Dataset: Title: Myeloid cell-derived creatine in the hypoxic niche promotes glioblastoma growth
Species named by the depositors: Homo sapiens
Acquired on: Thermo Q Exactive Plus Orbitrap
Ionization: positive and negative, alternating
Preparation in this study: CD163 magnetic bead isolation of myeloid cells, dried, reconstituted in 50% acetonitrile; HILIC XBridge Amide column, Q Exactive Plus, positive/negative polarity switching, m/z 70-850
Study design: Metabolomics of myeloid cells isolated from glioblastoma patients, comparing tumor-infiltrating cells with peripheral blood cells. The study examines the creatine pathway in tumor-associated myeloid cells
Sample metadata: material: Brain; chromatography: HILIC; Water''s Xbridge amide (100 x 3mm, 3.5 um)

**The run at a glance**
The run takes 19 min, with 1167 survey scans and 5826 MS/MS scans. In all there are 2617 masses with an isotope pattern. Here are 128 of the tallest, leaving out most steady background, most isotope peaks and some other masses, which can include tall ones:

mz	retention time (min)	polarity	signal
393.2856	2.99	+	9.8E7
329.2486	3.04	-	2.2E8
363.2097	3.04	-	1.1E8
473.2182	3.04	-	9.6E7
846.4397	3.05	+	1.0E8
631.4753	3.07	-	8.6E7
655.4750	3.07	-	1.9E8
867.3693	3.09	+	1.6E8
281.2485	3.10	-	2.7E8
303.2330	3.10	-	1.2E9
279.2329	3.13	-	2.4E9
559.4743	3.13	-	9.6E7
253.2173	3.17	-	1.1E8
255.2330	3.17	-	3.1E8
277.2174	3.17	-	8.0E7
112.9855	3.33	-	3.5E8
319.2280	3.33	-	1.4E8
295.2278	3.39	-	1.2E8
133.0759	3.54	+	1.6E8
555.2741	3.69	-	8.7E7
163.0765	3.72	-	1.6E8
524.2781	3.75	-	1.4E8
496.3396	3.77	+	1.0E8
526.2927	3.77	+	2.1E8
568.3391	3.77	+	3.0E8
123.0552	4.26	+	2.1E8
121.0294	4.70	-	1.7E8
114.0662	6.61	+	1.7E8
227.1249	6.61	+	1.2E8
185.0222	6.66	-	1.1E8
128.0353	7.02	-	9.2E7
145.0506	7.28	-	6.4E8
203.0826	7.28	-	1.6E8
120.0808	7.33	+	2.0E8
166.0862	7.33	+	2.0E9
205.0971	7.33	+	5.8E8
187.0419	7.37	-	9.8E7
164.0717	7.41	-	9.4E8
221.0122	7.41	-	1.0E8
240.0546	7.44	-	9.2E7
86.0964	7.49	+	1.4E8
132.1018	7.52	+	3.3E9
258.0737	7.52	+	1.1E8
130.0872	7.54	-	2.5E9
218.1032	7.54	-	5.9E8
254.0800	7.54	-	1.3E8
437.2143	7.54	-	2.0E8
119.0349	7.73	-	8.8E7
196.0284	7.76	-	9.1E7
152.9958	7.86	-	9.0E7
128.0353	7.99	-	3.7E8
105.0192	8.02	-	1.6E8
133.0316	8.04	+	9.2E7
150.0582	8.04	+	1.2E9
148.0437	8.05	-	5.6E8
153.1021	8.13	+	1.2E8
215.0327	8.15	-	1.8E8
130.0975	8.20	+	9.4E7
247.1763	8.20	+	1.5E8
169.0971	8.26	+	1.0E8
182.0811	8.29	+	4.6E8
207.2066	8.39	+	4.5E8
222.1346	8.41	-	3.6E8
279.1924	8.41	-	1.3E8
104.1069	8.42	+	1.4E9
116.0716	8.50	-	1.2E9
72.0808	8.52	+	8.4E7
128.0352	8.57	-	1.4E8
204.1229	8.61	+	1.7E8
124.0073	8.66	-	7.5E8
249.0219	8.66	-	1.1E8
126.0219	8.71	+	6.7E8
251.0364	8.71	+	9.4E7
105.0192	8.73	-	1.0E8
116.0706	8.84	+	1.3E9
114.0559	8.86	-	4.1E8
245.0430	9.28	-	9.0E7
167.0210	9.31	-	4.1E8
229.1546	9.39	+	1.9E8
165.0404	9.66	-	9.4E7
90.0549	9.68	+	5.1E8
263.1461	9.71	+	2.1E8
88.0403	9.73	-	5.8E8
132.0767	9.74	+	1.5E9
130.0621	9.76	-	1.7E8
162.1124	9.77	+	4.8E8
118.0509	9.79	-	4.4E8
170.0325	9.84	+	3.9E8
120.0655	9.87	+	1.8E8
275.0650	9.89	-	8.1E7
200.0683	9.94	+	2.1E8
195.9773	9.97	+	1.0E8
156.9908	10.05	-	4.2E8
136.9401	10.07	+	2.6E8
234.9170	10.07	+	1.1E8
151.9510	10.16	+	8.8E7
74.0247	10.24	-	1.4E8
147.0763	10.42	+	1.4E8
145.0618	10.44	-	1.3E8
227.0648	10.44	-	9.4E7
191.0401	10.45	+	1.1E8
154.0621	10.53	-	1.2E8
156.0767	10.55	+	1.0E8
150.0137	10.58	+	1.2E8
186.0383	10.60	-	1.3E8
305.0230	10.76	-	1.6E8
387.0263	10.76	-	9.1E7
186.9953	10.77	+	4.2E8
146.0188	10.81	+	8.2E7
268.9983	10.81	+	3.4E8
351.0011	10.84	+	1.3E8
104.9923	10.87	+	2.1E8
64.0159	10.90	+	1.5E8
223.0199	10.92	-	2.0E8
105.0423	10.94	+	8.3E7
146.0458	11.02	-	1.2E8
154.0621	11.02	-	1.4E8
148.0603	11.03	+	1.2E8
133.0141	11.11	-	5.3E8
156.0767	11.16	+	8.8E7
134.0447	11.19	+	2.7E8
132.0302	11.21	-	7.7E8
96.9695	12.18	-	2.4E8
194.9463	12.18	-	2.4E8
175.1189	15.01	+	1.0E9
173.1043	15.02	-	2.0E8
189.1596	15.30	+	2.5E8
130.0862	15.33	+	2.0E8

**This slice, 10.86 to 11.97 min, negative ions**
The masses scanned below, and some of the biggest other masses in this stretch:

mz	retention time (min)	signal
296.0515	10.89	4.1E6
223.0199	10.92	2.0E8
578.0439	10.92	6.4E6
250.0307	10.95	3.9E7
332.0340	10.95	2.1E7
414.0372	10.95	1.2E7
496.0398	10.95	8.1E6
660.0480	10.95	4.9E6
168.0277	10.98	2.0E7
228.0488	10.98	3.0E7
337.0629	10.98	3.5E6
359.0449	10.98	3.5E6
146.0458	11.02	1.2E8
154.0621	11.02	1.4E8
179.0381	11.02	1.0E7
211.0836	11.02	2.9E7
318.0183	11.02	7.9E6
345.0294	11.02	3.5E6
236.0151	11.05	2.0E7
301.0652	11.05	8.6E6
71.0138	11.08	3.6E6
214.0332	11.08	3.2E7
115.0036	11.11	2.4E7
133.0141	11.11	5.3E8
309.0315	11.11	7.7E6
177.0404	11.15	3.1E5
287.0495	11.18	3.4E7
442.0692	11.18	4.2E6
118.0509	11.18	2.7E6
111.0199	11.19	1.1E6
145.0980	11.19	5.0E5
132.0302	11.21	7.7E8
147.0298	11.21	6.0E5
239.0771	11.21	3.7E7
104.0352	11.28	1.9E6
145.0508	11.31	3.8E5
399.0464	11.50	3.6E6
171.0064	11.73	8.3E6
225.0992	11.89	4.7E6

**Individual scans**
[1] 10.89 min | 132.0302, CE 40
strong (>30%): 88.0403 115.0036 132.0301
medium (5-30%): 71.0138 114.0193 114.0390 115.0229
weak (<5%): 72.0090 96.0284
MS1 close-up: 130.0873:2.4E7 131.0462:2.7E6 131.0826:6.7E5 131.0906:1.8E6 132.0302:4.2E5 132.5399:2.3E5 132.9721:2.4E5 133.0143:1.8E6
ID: The ion is C4H6NO4-. Class: Carboxylic acids and derivatives.
Fragment ions:
  71.0138 C3H3O2-
  72.0090 C2H2NO2-
  88.0403 C3H6NO2-
  114.0193 C4H4NO3-
  115.0036 C4H3O4-
  132.0301 precursor

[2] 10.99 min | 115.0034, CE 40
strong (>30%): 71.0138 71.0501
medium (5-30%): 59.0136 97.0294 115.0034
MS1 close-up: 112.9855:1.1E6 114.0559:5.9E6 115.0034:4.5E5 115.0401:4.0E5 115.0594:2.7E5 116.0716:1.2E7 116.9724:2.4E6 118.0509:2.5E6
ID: The ion is C4H3O4-.
Fragment ions:
  59.0136 C2H3O2-
  71.0138 C3H3O2-
  115.0034 precursor

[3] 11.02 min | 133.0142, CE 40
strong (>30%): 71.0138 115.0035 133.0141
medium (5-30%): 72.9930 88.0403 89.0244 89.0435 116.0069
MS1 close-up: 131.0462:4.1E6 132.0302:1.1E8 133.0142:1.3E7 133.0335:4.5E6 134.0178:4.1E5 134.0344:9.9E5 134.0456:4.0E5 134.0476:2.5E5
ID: The ion is C4H5O5-. Class: Hydroxy acids and derivatives.
Fragment ions:
  71.0138 C3H3O2-
  72.9930 C2HO3-
  89.0244 C3H5O3-
  115.0035 C4H3O4-
  133.0141 precursor

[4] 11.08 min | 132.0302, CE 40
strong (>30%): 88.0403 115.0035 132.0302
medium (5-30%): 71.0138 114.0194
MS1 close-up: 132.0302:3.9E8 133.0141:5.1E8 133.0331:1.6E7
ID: The ion is C4H6NO4-. Class: Carboxylic acids and derivatives.
Fragment ions:
  71.0138 C3H3O2-
  88.0403 C3H6NO2-
  114.0194 C4H4NO3-
  115.0035 C4H3O4-
  132.0302 precursor

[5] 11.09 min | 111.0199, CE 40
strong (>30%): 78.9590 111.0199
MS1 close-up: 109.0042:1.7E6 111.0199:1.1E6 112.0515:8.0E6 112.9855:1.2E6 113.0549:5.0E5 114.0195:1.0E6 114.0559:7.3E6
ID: Best ion formula, uncertain: C4H3N2O2-. This scan alone may not settle the call.

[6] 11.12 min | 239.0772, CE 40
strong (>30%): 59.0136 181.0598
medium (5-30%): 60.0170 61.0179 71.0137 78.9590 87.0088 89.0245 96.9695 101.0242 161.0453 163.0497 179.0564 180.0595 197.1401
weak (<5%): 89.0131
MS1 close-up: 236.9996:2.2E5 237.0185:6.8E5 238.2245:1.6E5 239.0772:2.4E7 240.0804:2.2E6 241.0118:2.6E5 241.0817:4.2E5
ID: The ion is C8H15O8-.
Candidates, with the chance of each:
  myo-Inositol, OC1C(O)C(O)C(O)C(O)C1O as [M+CH3COO]- 0.37
  [(2R,3S,4R,5R)-1,2,3,4,5,6-hexahydroxyhexyl] acetate, CC(=O)OC(O)C(O)C(O)C(O)C(O)CO as [M-H]- 0.04
  other 0.59
Fragment ions:
  59.0136 C2H3O2-
  71.0137 C3H3O2-
  87.0088 C3H3O3-
  89.0245 C3H5O3-
  101.0242 C4H5O3-
  161.0453 C6H9O5-
  179.0564 C6H11O6-

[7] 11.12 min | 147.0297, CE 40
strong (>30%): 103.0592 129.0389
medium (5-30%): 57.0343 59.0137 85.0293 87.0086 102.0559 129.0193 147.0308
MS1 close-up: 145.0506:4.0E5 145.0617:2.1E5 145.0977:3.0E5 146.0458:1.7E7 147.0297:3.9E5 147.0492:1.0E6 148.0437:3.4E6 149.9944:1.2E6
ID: The ion is C5H7O5-. Much of the strong signal is not assigned to this ion. The spectrum may be mixed.

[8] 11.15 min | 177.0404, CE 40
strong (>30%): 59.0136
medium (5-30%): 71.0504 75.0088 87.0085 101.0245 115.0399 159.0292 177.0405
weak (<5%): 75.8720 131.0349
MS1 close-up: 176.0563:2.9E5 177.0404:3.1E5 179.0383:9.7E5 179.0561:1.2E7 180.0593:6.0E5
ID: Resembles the [M-H]- spectrum of Tartaric acid (O=C(O)C(O)C(O)C(=O)O, m/z 149.0092); the precursor differs by +C2H4. So [M-H]- of C6H10O6. The link is tentative.
Fragment ions:
  59.0136 C2H3O2-
  71.0504 C4H7O-
  75.0088 C2H3O3-
  87.0085 C3H3O3-
  101.0245 C4H5O3-
  115.0399 C5H7O3-
  131.0349 C5H7O4-
  159.0292 C6H7O5-
  177.0405 precursor

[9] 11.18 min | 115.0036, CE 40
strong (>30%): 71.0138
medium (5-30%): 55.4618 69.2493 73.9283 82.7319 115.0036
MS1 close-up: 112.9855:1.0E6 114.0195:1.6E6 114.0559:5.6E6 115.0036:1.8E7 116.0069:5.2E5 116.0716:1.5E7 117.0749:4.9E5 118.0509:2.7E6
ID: Comes out with scan 3, whose fragments include this mass, so it may be a piece broken off in the ion source. Without that clue: The ion is C4H3O4-. This ion alone may not settle the call.
Fragment ions:
  71.0138 C3H3O2-
  115.0036 precursor

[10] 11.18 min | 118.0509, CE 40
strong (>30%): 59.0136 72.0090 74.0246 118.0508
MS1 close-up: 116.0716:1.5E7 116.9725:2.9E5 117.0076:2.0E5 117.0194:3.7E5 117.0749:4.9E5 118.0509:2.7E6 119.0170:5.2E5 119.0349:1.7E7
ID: C4H8NO3-; most likely C4H9NO3 as [M-H]-. No structure assigned. Class: Carboxylic acids and derivatives.
Candidates for C4H9NO3 [M-H]-, with the chance of each:
  threonine, CC(O)C(N)C(=O)O 0.33
  other 0.67
Fragment ions:
  59.0136 C2H3O2-
  72.0090 C2H2NO2-
  74.0246 C2H4NO2-
  118.0508 precursor

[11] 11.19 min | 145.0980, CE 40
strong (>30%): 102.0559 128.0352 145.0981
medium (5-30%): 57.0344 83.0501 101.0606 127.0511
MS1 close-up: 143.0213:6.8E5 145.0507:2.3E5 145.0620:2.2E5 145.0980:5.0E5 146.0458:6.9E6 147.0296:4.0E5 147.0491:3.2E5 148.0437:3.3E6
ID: The ion is C6H13N2O2-. Class: Carboxylic acids and derivatives.
Fragment ions:
  57.0344 C3H5O-
  83.0501 C5H7O-
  101.0606 C5H9O2-
  102.0559 C4H8NO2-
  145.0981 precursor

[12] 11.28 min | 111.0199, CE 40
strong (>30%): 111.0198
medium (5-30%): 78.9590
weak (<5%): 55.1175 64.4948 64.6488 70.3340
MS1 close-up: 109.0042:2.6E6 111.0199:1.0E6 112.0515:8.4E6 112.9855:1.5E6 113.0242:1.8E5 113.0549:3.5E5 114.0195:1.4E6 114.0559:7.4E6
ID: Best ion formula, uncertain: C4H3N2O2-. This scan alone may not settle the call.

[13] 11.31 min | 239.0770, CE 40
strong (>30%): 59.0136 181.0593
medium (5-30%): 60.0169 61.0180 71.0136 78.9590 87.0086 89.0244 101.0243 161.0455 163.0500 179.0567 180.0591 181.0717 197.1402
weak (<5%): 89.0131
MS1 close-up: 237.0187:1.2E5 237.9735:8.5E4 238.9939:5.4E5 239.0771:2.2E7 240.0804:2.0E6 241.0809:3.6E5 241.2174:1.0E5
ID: The ion is C8H15O8-.
Candidates, with the chance of each:
  myo-Inositol, OC1C(O)C(O)C(O)C(O)C1O as [M+CH3COO]- 0.38
  [(2R,3S,4R,5R)-1,2,3,4,5,6-hexahydroxyhexyl] acetate, CC(=O)OC(O)C(O)C(O)C(O)C(O)CO as [M-H]- 0.04
  other 0.58
Fragment ions:
  59.0136 C2H3O2-
  71.0136 C3H3O2-
  87.0086 C3H3O3-
  89.0244 C3H5O3-
  101.0243 C4H5O3-
  161.0455 C6H9O5-
  179.0567 C6H11O6-
  181.0717 C6H13O6-

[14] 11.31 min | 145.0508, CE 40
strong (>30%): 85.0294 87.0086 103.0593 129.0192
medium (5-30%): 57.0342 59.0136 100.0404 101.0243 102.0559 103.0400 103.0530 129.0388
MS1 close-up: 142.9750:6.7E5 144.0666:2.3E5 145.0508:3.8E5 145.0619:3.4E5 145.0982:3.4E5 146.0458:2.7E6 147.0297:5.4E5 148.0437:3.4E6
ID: The ion is C6H9O4-.
Fragment ions:
  57.0342 C3H5O-
  59.0136 C2H3O2-
  85.0294 C4H5O2-
  87.0086 C3H3O3-
  101.0243 C4H5O3-
  103.0400 C4H7O3-
  129.0192 C5H5O4-

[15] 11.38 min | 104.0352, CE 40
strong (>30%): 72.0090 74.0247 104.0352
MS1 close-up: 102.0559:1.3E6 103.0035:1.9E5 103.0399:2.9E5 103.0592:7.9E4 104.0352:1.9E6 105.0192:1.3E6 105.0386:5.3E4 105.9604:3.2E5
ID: [M-H]- of C3H7NO3; a weak lead is SERINE, NC(CO)C(=O)O or something close to it. Class: Carboxylic acids and derivatives.
Candidates for C3H7NO3 [M-H]-, with the chance of each:
  SERINE, NC(CO)C(=O)O 0.44
  other 0.56
Fragment ions:
  72.0090 C2H2NO2-
  74.0247 C2H4NO2-
  104.0352 precursor

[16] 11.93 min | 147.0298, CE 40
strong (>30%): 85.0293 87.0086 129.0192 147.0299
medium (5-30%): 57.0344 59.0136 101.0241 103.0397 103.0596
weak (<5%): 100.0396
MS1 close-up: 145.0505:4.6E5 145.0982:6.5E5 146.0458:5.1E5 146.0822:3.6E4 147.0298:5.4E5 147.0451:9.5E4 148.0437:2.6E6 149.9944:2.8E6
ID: Neutral formula C5H8O5 ([M-H]-); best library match Citramalic acid, SMILES CC(O)(CC(=O)O)C(=O)O.
Fragment ions:
  57.0344 C3H5O-
  59.0136 C2H3O2- acetate or sugar cross-ring ion
  85.0293 C4H5O2-
  87.0086 C3H3O3-
  101.0241 C4H5O3-
  103.0397 C4H7O3-
  129.0192 C5H5O4-
  147.0299 precursor

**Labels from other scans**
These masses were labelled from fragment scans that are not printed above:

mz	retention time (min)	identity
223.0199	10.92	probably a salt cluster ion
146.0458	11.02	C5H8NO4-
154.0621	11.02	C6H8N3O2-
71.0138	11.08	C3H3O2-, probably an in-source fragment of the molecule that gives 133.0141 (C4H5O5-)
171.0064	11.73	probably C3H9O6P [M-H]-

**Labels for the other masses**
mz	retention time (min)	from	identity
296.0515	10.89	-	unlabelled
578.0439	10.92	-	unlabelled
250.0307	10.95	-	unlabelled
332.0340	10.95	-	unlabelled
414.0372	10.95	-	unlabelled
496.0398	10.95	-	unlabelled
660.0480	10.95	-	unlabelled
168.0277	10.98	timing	probably [M+Na-2H]- of the molecule that gives 146.0458 (C5H9NO4)
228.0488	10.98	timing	probably [M-H+CH3COONa]- of the molecule that gives 146.0458 (C5H9NO4)
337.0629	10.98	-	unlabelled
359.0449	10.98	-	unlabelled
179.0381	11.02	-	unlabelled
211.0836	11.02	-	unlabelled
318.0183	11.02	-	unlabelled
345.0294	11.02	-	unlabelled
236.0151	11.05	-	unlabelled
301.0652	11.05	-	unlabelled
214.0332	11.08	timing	probably [M-H+HCOONa]- of the molecule that gives 146.0458 (C5H9NO4)
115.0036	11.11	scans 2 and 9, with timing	C4H3O4-, probably an in-source fragment of the molecule that gives 133.0141 (C4H5O5-)
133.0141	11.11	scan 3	C4H5O5-
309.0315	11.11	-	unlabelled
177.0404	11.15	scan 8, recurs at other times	probably C6H10O6 [M-H]- (perhaps background, or a peak's tail)
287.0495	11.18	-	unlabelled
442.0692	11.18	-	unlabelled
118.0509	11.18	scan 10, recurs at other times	probably C4H9NO3 [M-H]- (perhaps background, or a peak's tail)
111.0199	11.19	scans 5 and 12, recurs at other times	tentatively C4H3N2O2- (perhaps background, or a peak's tail)
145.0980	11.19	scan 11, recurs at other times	C6H13N2O2- (perhaps background, or a peak's tail)
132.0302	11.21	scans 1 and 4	C4H6NO4-
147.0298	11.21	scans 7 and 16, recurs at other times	putatively Citramalic acid, C5H8O5 [M-H]- (perhaps background, or a peak's tail)
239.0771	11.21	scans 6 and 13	C8H15O8-
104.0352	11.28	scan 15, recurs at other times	tentatively SERINE or an isomer, C3H7NO3 [M-H]- (perhaps background, or a peak's tail)
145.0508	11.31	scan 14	C6H9O4-
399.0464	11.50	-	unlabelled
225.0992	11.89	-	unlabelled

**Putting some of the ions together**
- At 11.02 min, 4 masses probably come from one molecule, C5H9NO4: 146.0458 [M-H]-, 168.0277 [M+Na-2H]-, 214.0332 [M-H+HCOONa]- and 228.0488 [M-H+CH3COONa]-.